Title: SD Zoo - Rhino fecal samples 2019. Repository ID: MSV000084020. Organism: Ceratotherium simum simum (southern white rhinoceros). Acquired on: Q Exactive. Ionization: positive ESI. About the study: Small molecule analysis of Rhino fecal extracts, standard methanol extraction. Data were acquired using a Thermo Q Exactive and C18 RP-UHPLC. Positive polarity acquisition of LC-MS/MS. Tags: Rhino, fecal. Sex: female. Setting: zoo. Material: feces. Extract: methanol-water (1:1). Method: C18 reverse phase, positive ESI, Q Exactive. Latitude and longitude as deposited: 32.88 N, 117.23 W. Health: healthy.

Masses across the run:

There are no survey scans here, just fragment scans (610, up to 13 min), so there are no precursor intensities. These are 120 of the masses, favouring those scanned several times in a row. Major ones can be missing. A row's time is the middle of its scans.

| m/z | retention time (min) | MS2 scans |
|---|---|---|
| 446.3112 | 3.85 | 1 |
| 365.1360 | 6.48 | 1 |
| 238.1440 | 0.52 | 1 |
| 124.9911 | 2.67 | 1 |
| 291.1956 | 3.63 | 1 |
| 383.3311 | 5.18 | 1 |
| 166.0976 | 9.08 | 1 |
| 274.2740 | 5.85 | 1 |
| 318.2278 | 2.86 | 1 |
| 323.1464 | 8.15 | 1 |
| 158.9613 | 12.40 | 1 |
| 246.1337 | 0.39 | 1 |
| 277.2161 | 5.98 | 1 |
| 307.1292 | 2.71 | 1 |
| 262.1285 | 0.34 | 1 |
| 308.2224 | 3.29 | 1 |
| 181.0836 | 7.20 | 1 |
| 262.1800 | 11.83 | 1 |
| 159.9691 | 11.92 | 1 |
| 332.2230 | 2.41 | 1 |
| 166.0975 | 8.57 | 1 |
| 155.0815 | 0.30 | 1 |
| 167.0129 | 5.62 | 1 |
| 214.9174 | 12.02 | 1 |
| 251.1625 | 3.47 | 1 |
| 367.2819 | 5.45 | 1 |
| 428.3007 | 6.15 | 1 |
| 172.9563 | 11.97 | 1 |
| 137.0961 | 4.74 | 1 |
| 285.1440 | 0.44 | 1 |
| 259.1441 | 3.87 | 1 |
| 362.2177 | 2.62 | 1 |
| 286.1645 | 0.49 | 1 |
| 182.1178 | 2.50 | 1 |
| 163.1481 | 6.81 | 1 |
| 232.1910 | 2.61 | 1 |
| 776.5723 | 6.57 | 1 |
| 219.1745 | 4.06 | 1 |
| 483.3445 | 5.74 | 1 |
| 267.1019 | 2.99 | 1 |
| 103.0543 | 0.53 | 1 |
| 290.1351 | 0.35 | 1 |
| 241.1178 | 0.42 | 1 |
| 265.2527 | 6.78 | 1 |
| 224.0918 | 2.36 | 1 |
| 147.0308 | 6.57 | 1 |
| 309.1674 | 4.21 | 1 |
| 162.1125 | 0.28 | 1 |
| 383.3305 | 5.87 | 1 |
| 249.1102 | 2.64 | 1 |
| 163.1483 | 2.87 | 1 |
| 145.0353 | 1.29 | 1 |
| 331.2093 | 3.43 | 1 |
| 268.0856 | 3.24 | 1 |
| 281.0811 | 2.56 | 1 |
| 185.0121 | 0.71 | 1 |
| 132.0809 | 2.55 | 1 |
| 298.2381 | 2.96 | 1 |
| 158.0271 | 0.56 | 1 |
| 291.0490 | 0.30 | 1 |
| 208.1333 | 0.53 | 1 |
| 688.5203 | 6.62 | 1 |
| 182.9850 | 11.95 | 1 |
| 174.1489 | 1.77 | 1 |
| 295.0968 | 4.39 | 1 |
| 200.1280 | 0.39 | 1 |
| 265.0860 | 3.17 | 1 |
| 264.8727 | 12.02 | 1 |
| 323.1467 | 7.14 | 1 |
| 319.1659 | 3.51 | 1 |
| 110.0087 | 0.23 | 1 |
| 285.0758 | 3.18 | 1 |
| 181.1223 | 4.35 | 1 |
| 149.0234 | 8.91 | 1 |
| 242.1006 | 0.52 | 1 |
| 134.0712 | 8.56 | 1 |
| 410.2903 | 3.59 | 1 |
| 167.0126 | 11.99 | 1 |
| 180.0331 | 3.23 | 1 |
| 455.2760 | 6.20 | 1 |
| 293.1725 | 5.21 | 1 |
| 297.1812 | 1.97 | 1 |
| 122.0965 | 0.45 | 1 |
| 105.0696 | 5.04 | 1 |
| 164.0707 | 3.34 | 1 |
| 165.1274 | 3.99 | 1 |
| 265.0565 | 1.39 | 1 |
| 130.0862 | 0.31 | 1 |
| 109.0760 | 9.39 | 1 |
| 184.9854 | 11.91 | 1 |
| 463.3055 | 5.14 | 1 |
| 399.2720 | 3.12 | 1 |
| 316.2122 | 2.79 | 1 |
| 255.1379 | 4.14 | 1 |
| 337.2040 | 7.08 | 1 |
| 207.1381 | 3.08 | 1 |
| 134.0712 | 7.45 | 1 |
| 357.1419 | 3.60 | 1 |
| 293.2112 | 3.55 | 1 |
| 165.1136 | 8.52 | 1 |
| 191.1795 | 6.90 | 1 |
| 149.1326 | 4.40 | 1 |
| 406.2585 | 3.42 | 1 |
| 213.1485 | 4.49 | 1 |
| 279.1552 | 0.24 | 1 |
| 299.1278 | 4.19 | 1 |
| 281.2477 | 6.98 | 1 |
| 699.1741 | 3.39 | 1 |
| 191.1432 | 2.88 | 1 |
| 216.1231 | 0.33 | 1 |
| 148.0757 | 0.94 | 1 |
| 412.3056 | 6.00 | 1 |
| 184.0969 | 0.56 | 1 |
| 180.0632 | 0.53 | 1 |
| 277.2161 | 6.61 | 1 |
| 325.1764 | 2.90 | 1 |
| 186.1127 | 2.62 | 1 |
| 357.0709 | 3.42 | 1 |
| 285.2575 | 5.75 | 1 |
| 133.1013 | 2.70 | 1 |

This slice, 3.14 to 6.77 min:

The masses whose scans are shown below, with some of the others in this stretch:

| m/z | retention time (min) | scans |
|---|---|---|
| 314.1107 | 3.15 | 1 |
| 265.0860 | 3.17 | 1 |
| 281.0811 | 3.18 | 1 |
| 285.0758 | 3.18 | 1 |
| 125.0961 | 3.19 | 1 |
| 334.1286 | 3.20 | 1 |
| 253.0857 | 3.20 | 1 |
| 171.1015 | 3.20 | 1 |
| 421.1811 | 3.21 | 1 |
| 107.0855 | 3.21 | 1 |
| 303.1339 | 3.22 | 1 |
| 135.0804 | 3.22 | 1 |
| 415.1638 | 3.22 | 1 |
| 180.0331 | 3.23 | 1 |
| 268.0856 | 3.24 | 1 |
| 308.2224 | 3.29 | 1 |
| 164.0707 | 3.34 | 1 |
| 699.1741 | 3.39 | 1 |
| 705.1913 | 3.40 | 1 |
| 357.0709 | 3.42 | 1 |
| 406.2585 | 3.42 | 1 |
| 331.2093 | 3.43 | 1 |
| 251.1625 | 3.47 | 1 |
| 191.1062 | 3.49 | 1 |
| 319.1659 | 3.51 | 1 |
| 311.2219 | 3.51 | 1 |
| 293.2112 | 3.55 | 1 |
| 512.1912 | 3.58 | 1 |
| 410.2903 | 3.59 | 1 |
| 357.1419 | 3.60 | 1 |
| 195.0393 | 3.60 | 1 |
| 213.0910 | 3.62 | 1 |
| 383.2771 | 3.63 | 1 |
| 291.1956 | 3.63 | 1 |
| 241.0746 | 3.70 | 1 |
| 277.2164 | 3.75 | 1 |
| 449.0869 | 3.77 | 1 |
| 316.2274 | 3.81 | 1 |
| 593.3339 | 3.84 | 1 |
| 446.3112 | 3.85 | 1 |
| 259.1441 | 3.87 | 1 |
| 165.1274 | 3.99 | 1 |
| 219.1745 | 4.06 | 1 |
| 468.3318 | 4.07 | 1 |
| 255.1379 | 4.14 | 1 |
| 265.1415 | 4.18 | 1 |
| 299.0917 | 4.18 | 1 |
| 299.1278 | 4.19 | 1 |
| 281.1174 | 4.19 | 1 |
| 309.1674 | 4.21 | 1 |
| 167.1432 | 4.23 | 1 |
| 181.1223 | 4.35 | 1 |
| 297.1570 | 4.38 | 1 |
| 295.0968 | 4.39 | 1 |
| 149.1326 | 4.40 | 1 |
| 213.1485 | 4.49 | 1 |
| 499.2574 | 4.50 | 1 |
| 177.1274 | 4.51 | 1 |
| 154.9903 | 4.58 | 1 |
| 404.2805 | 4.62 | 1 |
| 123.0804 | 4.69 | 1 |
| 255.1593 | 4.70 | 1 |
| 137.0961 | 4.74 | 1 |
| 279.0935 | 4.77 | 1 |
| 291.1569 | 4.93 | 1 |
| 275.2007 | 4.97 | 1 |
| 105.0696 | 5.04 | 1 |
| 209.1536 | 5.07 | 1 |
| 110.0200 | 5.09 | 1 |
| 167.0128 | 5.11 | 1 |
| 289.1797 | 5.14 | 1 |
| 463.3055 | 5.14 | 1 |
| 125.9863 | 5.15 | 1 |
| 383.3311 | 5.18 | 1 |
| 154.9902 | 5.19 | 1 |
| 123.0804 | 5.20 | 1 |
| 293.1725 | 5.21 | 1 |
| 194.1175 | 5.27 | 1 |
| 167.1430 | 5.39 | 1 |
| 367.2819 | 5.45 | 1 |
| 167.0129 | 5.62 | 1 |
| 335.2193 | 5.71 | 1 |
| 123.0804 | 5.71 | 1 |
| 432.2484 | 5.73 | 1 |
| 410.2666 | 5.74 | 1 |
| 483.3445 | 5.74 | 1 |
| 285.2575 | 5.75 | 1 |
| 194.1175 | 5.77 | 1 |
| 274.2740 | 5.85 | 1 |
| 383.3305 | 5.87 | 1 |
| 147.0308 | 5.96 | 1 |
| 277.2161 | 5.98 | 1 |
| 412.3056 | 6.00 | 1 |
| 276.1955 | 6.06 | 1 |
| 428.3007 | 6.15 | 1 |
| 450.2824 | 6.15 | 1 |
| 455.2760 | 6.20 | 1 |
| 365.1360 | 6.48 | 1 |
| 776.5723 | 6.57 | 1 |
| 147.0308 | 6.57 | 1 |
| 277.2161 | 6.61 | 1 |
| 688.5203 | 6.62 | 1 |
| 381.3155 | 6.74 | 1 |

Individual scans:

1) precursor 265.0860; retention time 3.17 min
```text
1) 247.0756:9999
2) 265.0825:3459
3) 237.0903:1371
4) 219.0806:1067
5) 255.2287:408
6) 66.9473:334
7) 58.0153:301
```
Likely formula C17H12O3 ([M+H]+, ion C17H13O3+). Estimated probability 0.95.

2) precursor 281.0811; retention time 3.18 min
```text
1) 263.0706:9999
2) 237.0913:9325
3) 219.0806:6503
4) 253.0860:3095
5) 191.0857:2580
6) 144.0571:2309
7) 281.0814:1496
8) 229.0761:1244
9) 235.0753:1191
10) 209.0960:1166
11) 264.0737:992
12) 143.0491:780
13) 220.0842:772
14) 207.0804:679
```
Ion formula C17H13O4+; adduct and structure open. Estimated probability 1.00. Likely class: Naphthalenes.

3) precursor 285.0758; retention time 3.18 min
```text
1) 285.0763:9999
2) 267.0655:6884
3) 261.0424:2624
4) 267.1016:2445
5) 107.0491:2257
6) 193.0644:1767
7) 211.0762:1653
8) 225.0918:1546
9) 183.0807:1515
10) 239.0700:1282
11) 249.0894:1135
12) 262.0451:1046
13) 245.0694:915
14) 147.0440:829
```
Ion formula C16H13O5+; adduct and structure open. Estimated probability 1.00.
Structure candidates for C16H12O5 [M+H]+, most likely first:
  brazilein, O=C1C=C2CC3(O)COc4cc(O)ccc4C3=C2C=C1O (15%)
  not listed (85%)

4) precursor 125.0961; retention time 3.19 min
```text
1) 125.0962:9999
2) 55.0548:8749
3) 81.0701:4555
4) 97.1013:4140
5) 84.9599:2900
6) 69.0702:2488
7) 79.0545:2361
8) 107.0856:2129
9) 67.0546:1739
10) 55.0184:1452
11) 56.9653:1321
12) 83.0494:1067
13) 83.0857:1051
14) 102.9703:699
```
Ion formula C8H13O+; adduct and structure open. Estimated probability 1.00.

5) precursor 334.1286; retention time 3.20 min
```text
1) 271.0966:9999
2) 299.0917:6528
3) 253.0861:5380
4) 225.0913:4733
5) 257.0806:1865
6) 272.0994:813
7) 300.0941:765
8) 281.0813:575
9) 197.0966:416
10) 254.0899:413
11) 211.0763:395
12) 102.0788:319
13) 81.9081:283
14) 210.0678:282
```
Ion formula C17H20NO6+; adduct and structure open. Estimated probability 1.00.

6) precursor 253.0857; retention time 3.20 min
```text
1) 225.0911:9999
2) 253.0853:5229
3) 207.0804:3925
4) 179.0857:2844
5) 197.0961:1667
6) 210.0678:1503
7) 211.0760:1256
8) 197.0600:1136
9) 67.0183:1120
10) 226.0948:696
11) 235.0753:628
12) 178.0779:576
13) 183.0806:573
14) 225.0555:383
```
Ion formula C16H13O3+; adduct and structure open. Estimated probability 1.00.

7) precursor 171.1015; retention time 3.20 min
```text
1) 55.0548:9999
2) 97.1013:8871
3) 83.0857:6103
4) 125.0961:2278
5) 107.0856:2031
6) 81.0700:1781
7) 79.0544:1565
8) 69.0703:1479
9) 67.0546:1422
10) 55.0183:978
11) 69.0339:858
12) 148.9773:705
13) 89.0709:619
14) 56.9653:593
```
Ion formula C9H15O3+; adduct and structure open. Estimated probability 1.00. Likely class: Lactones.

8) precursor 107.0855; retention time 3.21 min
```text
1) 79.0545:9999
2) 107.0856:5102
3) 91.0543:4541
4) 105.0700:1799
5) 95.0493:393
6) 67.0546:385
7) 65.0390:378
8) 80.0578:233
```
Ion formula C8H11+; adduct and structure open. Estimated probability 1.00.

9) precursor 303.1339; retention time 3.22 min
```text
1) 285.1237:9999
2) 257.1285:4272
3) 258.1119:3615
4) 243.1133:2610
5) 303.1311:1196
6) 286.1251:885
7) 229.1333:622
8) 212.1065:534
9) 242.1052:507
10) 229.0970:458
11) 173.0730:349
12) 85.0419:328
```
Likely formula C16H18N2O4 ([M+H]+, ion C16H19N2O4+). Estimated probability 0.94.
Structure candidates for C16H18N2O4 [M+H]+, most likely first:
  C=CC1=C(C)C(=CC2=C(C)C(CCC(=O)O)C(=O)N2)NC1=O (38%)
  C=CC1=C(C)C(=O)NC1=CC1=C(C)C(CCC(=O)O)C(=O)N1 (35%)
  not listed (27%)

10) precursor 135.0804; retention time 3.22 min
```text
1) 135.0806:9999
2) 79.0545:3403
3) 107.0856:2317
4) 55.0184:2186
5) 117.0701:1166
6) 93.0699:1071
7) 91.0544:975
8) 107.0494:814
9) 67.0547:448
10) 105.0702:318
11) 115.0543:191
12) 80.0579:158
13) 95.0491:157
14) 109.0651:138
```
Ion formula C9H11O+; adduct and structure open. Estimated probability 1.00.

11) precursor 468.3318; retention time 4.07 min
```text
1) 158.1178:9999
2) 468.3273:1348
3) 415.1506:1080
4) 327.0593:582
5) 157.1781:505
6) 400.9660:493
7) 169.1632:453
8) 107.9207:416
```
Small ions: 158.1178 C8H16NO2+. Formula candidates: C26H46NO6+, score 0.17.

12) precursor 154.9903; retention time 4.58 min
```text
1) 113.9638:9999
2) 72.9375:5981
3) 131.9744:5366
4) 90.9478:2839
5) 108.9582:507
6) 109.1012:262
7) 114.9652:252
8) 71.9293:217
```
Likely inorganic or metal-containing ion. Estimated probability 0.80.

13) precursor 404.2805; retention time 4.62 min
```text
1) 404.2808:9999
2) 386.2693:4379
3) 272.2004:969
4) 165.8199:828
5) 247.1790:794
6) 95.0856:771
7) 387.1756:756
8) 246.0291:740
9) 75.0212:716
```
Precursor loses H2O to 386.2693. Ion formula C24H38NO4+; adduct and structure open. A better scan would help confirm this. Estimated probability 0.94.
Structure candidates for C24H37NO4 [M+H]+, most likely first:
  COC(=O)C1CC23CN(C)CC(CCC4=C2C1CC4)C31CCC(O)(C(C)C)OC1 (10%)
  not listed (90%)

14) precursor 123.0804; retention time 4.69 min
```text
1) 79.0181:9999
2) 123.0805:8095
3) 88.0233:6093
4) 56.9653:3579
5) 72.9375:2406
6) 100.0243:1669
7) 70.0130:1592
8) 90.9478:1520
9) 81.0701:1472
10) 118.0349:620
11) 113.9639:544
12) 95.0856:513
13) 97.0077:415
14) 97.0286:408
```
Precursor loses C2H2O to 81.0701. Likely formula C8H10O ([M+H]+, ion C8H11O+).

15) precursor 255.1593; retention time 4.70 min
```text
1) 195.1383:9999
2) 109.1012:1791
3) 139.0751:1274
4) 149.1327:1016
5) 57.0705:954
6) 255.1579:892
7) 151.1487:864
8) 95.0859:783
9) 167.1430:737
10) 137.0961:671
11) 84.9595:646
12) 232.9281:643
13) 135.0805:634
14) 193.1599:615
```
Precursor loses C2H4O2 to 195.1383, C6H10O4 to 109.1012. Likely formula C14H22O4 ([M+H]+, ion C14H23O4+). Estimated probability 0.89.

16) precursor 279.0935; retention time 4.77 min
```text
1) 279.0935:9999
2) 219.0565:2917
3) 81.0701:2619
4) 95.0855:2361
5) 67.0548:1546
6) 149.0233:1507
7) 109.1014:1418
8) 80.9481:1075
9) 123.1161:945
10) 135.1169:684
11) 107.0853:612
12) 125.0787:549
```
Ion formula C18H16OP+; adduct and structure open.

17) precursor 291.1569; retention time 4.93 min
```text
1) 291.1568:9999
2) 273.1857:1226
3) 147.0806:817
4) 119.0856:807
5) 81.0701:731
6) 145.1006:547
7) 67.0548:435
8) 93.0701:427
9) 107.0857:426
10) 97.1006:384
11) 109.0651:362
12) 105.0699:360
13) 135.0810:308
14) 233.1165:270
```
Likely formula C15H24O4 ([M+Na]+, ion C15H24NaO4+). Estimated probability 0.72.

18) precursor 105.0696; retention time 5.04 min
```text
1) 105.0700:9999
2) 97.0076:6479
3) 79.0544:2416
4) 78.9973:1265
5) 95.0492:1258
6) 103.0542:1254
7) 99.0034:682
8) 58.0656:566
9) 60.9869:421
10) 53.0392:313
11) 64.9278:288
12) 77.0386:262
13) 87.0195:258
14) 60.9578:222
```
Ion formula C8H9+; adduct and structure open.

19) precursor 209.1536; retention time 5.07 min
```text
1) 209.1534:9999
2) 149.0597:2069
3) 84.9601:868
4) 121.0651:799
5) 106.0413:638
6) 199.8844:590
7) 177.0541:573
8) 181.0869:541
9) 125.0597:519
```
Ion formula C13H21O2+; adduct and structure open. A better scan would help confirm this.

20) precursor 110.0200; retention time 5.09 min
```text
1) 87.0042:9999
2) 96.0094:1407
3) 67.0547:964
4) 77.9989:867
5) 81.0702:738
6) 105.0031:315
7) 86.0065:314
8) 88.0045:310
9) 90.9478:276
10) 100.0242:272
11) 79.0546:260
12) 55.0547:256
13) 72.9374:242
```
Unknown.

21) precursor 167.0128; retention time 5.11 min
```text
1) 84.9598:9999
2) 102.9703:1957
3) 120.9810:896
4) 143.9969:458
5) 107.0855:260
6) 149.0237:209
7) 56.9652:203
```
Likely inorganic or metal-containing ion. Estimated probability 0.80.

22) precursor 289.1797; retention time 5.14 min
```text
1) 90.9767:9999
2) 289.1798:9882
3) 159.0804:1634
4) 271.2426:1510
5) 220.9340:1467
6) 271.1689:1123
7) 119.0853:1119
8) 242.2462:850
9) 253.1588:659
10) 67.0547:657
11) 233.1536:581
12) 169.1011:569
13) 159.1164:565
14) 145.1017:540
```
Precursor loses H2O to 271.1689. Ion formula C18H25O3+; adduct and structure open. A better scan would help confirm this.

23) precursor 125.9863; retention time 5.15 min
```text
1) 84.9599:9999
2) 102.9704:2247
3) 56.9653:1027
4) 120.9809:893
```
Likely calcium adduct ion: CaC3H4NO2+. Estimated probability 0.65.

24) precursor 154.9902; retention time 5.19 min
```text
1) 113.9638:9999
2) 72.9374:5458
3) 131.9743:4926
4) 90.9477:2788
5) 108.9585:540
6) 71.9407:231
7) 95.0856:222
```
Likely inorganic or metal-containing ion. Estimated probability 0.80.

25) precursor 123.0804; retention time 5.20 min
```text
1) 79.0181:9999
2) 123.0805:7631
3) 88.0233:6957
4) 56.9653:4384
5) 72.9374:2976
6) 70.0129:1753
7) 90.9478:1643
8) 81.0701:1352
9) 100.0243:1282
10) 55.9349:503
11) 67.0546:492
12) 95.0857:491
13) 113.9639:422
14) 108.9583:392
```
Precursor loses C2H2O to 81.0701. Likely formula C8H10O ([M+H]+, ion C8H11O+).

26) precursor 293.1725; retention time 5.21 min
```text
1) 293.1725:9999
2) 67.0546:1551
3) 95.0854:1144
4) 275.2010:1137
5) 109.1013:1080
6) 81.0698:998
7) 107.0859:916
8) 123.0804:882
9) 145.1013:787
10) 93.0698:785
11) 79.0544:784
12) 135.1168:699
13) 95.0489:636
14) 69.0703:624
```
Likely formula C15H26O4 ([M+Na]+, ion C15H26NaO4+). A better scan would help confirm this. Estimated probability 0.70.

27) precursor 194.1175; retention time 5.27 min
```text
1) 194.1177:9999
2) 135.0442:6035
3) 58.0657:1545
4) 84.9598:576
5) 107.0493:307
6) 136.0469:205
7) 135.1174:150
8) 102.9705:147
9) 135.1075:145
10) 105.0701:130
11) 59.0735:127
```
Precursor loses C3H9N to 135.0442. [M]+ of C11H16NO2; best candidate, uncertain: (4-carboxyphenyl)methyl-trimethylazanium, C[N+](C)(C)Cc1ccc(C(=O)O)cc1. Estimated probability 0.57.
Structure candidates for C11H16NO2 [M]+, most likely first:
  (4-carboxyphenyl)methyl-trimethylazanium, C[N+](C)(C)Cc1ccc(C(=O)O)cc1 (57%)
  (3-carboxyphenyl)methyl-trimethylazanium, C[N+](C)(C)Cc1cccc(C(=O)O)c1 (6%)
  not listed (37%)

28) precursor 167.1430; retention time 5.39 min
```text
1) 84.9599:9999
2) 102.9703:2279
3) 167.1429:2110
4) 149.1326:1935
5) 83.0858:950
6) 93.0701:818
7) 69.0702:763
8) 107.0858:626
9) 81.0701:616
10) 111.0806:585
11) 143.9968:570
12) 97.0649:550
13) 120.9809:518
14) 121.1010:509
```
Precursor loses H2O to 149.1326. Ion formula C11H19O+; adduct and structure open. Much of the strong signal is not assigned to this ion.

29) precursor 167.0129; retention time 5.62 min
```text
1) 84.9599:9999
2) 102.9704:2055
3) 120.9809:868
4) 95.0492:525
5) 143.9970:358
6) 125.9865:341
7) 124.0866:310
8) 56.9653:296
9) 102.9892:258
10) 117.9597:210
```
Likely inorganic or metal-containing ion. Estimated probability 0.80.

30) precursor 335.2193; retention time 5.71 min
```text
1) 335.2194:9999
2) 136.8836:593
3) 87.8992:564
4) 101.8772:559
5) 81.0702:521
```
Tentative composition C18H32NaO4+.

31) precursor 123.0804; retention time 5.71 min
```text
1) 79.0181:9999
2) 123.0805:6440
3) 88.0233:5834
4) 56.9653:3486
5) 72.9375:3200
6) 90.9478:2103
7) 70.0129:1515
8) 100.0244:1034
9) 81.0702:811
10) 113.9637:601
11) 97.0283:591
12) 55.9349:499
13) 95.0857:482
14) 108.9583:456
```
Likely formula C8H10O ([M+H]+, ion C8H11O+).

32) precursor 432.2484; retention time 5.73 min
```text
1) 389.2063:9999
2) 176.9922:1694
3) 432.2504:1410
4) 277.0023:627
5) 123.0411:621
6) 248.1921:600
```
Tentative composition C19H40NNaO6P+. Estimated probability 0.60.

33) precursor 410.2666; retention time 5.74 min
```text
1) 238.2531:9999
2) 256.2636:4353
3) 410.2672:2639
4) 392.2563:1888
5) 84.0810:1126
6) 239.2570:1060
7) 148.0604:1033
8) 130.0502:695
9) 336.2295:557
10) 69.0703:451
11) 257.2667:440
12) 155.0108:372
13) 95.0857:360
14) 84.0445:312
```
Lipid LPE O-14:1 (C19H40NO6P, [M+H]+); chains and positions are not fixed. Estimated probability 0.93.

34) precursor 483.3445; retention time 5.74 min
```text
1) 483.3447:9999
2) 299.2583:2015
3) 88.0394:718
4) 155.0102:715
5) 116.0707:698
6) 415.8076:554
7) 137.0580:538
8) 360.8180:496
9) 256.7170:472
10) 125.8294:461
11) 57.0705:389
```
Small ions: 116.0707 C5H10NO2+, 88.0394 C3H6NO2+.

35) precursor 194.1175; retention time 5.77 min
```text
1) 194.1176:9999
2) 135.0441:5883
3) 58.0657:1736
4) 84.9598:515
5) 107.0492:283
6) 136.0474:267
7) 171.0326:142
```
Precursor loses C3H9N to 135.0441. [M]+ of C11H16NO2; best candidate, uncertain: (4-carboxyphenyl)methyl-trimethylazanium, C[N+](C)(C)Cc1ccc(C(=O)O)cc1. Estimated probability 0.57.
Structure candidates for C11H16NO2 [M]+, most likely first:
  (4-carboxyphenyl)methyl-trimethylazanium, C[N+](C)(C)Cc1ccc(C(=O)O)cc1 (57%)
  (3-carboxyphenyl)methyl-trimethylazanium, C[N+](C)(C)Cc1cccc(C(=O)O)c1 (6%)
  not listed (37%)

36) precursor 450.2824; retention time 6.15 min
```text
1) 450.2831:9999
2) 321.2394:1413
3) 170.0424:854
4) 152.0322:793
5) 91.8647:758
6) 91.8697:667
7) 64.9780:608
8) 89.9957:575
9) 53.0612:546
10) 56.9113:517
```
Precursor loses C5H7NO3 to 321.2394. Tentative composition C23H41NNaO6+. Estimated probability 0.65.

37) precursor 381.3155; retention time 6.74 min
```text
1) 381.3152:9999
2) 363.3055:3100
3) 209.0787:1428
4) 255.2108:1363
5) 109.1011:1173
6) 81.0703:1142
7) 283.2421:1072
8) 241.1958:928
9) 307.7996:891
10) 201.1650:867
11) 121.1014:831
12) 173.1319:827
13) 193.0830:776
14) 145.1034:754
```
Precursor loses H2O to 363.3055. Tentative composition C27H41O+. Estimated probability 0.79.
Structure candidates, most likely first:
  Cc1cc(C)cc(C2CCC3C4CCC5CC(O)CCC5(C)C4CCC23C)c1 as [M+H]+ (5%)
  C=C(C)CCCC(C)C1CCC2C3=CCC4=CC(=O)CCC4(C)C3CCC21C as [M+H]+ (4%)
  CC(C)=CCCC(C)C1CC(=O)C2=C3CCC4CC(O)CCC4(C)C3CCC21C as [M+H-H2O]+ (3%)
  not listed (88%)

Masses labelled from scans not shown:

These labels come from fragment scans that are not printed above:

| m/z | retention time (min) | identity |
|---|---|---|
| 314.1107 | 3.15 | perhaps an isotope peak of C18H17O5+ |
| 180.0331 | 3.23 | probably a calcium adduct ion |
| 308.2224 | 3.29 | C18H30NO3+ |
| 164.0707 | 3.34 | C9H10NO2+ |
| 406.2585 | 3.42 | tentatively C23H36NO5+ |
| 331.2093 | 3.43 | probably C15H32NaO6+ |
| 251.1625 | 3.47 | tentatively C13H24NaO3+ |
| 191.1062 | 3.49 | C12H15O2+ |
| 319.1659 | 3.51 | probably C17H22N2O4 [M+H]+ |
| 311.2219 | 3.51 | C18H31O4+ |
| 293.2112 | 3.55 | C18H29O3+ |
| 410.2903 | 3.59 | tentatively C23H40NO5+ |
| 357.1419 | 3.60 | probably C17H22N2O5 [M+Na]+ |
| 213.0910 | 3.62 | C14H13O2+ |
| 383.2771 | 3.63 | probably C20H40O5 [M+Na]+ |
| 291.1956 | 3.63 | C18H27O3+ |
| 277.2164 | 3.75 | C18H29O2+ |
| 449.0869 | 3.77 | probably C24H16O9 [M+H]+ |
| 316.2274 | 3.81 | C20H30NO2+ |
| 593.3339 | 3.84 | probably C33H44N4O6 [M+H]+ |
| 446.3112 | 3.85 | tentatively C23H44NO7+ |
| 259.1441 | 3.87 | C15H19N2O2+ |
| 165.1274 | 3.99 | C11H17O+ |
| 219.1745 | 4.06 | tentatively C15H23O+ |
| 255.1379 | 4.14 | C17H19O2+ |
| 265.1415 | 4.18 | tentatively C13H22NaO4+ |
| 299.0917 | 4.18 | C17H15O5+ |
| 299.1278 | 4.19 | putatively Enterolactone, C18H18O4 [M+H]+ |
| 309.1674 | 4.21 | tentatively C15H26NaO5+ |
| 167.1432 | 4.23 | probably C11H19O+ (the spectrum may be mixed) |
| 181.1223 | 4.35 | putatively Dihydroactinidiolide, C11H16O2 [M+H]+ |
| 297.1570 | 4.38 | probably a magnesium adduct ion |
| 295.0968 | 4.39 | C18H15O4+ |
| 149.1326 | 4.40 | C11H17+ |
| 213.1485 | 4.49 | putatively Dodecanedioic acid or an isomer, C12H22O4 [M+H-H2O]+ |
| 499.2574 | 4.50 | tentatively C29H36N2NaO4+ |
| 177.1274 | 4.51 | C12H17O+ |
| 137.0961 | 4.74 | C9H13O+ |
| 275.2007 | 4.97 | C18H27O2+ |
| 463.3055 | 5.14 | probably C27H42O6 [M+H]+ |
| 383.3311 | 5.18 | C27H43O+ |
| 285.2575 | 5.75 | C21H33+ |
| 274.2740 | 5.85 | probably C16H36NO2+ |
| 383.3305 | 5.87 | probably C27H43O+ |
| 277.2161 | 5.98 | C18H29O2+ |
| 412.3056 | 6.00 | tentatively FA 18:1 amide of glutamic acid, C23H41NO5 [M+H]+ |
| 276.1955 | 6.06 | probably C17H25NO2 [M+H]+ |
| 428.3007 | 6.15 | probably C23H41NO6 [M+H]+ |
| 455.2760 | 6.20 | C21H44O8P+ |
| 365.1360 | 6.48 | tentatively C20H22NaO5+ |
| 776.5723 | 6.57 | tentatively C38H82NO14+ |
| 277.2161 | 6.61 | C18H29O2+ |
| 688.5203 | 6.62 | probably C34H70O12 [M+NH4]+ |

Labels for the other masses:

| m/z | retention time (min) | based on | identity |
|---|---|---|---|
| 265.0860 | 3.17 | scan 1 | probably C17H12O3 [M+H]+ |
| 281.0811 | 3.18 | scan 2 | C17H13O4+ |
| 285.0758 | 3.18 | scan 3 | C16H13O5+ |
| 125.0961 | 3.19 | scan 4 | C8H13O+ |
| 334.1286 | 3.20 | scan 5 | C17H20NO6+ |
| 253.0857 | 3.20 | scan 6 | C16H13O3+ |
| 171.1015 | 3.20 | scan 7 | C9H15O3+ |
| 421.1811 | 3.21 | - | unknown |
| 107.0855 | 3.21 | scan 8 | C8H11+ |
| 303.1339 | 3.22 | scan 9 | probably C16H18N2O4 [M+H]+ |
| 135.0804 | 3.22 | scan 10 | C9H11O+ |
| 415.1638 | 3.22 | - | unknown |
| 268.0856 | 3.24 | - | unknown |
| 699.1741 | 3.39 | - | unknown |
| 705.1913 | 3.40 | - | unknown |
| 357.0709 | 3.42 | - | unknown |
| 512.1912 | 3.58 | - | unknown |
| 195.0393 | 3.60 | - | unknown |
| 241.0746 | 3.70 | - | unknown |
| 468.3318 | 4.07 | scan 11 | unknown |
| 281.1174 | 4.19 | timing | probably [M+H-H2O]+ of the molecule that gives 299.1278 (putatively Enterolactone) |
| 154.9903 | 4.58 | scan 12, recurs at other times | probably an inorganic or metal-containing ion (perhaps background, or a peak's tail) |
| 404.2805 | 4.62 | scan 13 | probably C24H38NO4+ |
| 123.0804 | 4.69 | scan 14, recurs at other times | probably C8H10O [M+H]+ (perhaps background, or a peak's tail) |
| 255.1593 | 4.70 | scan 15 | probably C14H22O4 [M+H]+ |
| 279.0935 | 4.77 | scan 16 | probably C18H16OP+ |
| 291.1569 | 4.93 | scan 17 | probably C15H24O4 [M+Na]+ |
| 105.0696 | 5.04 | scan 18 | probably C8H9+ |
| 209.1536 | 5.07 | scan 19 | probably C13H21O2+ |
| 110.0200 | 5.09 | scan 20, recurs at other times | unknown (perhaps background, or a peak's tail) |
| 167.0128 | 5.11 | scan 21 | probably an inorganic or metal-containing ion |
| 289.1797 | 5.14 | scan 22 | probably C18H25O3+ |
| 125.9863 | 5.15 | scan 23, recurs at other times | probably a calcium adduct ion (perhaps background, or a peak's tail) |
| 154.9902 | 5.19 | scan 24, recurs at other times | probably an inorganic or metal-containing ion (perhaps background, or a peak's tail) |
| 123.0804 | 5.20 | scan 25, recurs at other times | probably C8H10O [M+H]+ (perhaps background, or a peak's tail) |
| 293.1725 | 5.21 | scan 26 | probably C15H26O4 [M+Na]+ |
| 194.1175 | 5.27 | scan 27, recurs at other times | tentatively (4-carboxyphenyl)methyl-trimethylazanium, C11H16NO2 [M]+, usually a lab contaminant (perhaps background, or a peak's tail) |
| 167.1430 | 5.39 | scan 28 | probably C11H19O+ (the spectrum may be mixed) |
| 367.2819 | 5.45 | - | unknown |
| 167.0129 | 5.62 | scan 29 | probably an inorganic or metal-containing ion |
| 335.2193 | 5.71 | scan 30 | tentatively C18H32NaO4+ |
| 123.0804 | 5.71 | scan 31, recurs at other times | probably C8H10O [M+H]+ (perhaps background, or a peak's tail) |
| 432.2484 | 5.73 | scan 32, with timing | probably [M+Na]+ of the molecule that gives 410.2666 (LPE O-14:1) |
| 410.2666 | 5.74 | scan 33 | LPE O-14:1, C19H40NO6P [M+H]+ |
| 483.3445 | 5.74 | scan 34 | unknown |
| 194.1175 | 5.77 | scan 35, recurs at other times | tentatively (4-carboxyphenyl)methyl-trimethylazanium, C11H16NO2 [M]+, usually a lab contaminant (perhaps background, or a peak's tail) |
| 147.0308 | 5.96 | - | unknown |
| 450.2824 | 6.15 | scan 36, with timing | probably [M+Na]+ of the molecule that gives 428.3007 (C23H41NO6) |
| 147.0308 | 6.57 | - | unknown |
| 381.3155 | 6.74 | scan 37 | tentatively C27H41O+ |

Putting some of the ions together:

- At 4.19 min, 2 masses probably come from one molecule, putatively Enterolactone (C18H18O4): 299.1278 [M+H]+ and 281.1174 [M+H-H2O]+.
- At 5.74 min, 2 masses probably come from one molecule, LPE O-14:1 (C19H40NO6P): 410.2666 [M+H]+ and 432.2484 [M+Na]+.
- At 6.15 min, 2 masses probably come from one molecule, C23H41NO6: 428.3007 [M+H]+ and 450.2824 [M+Na]+.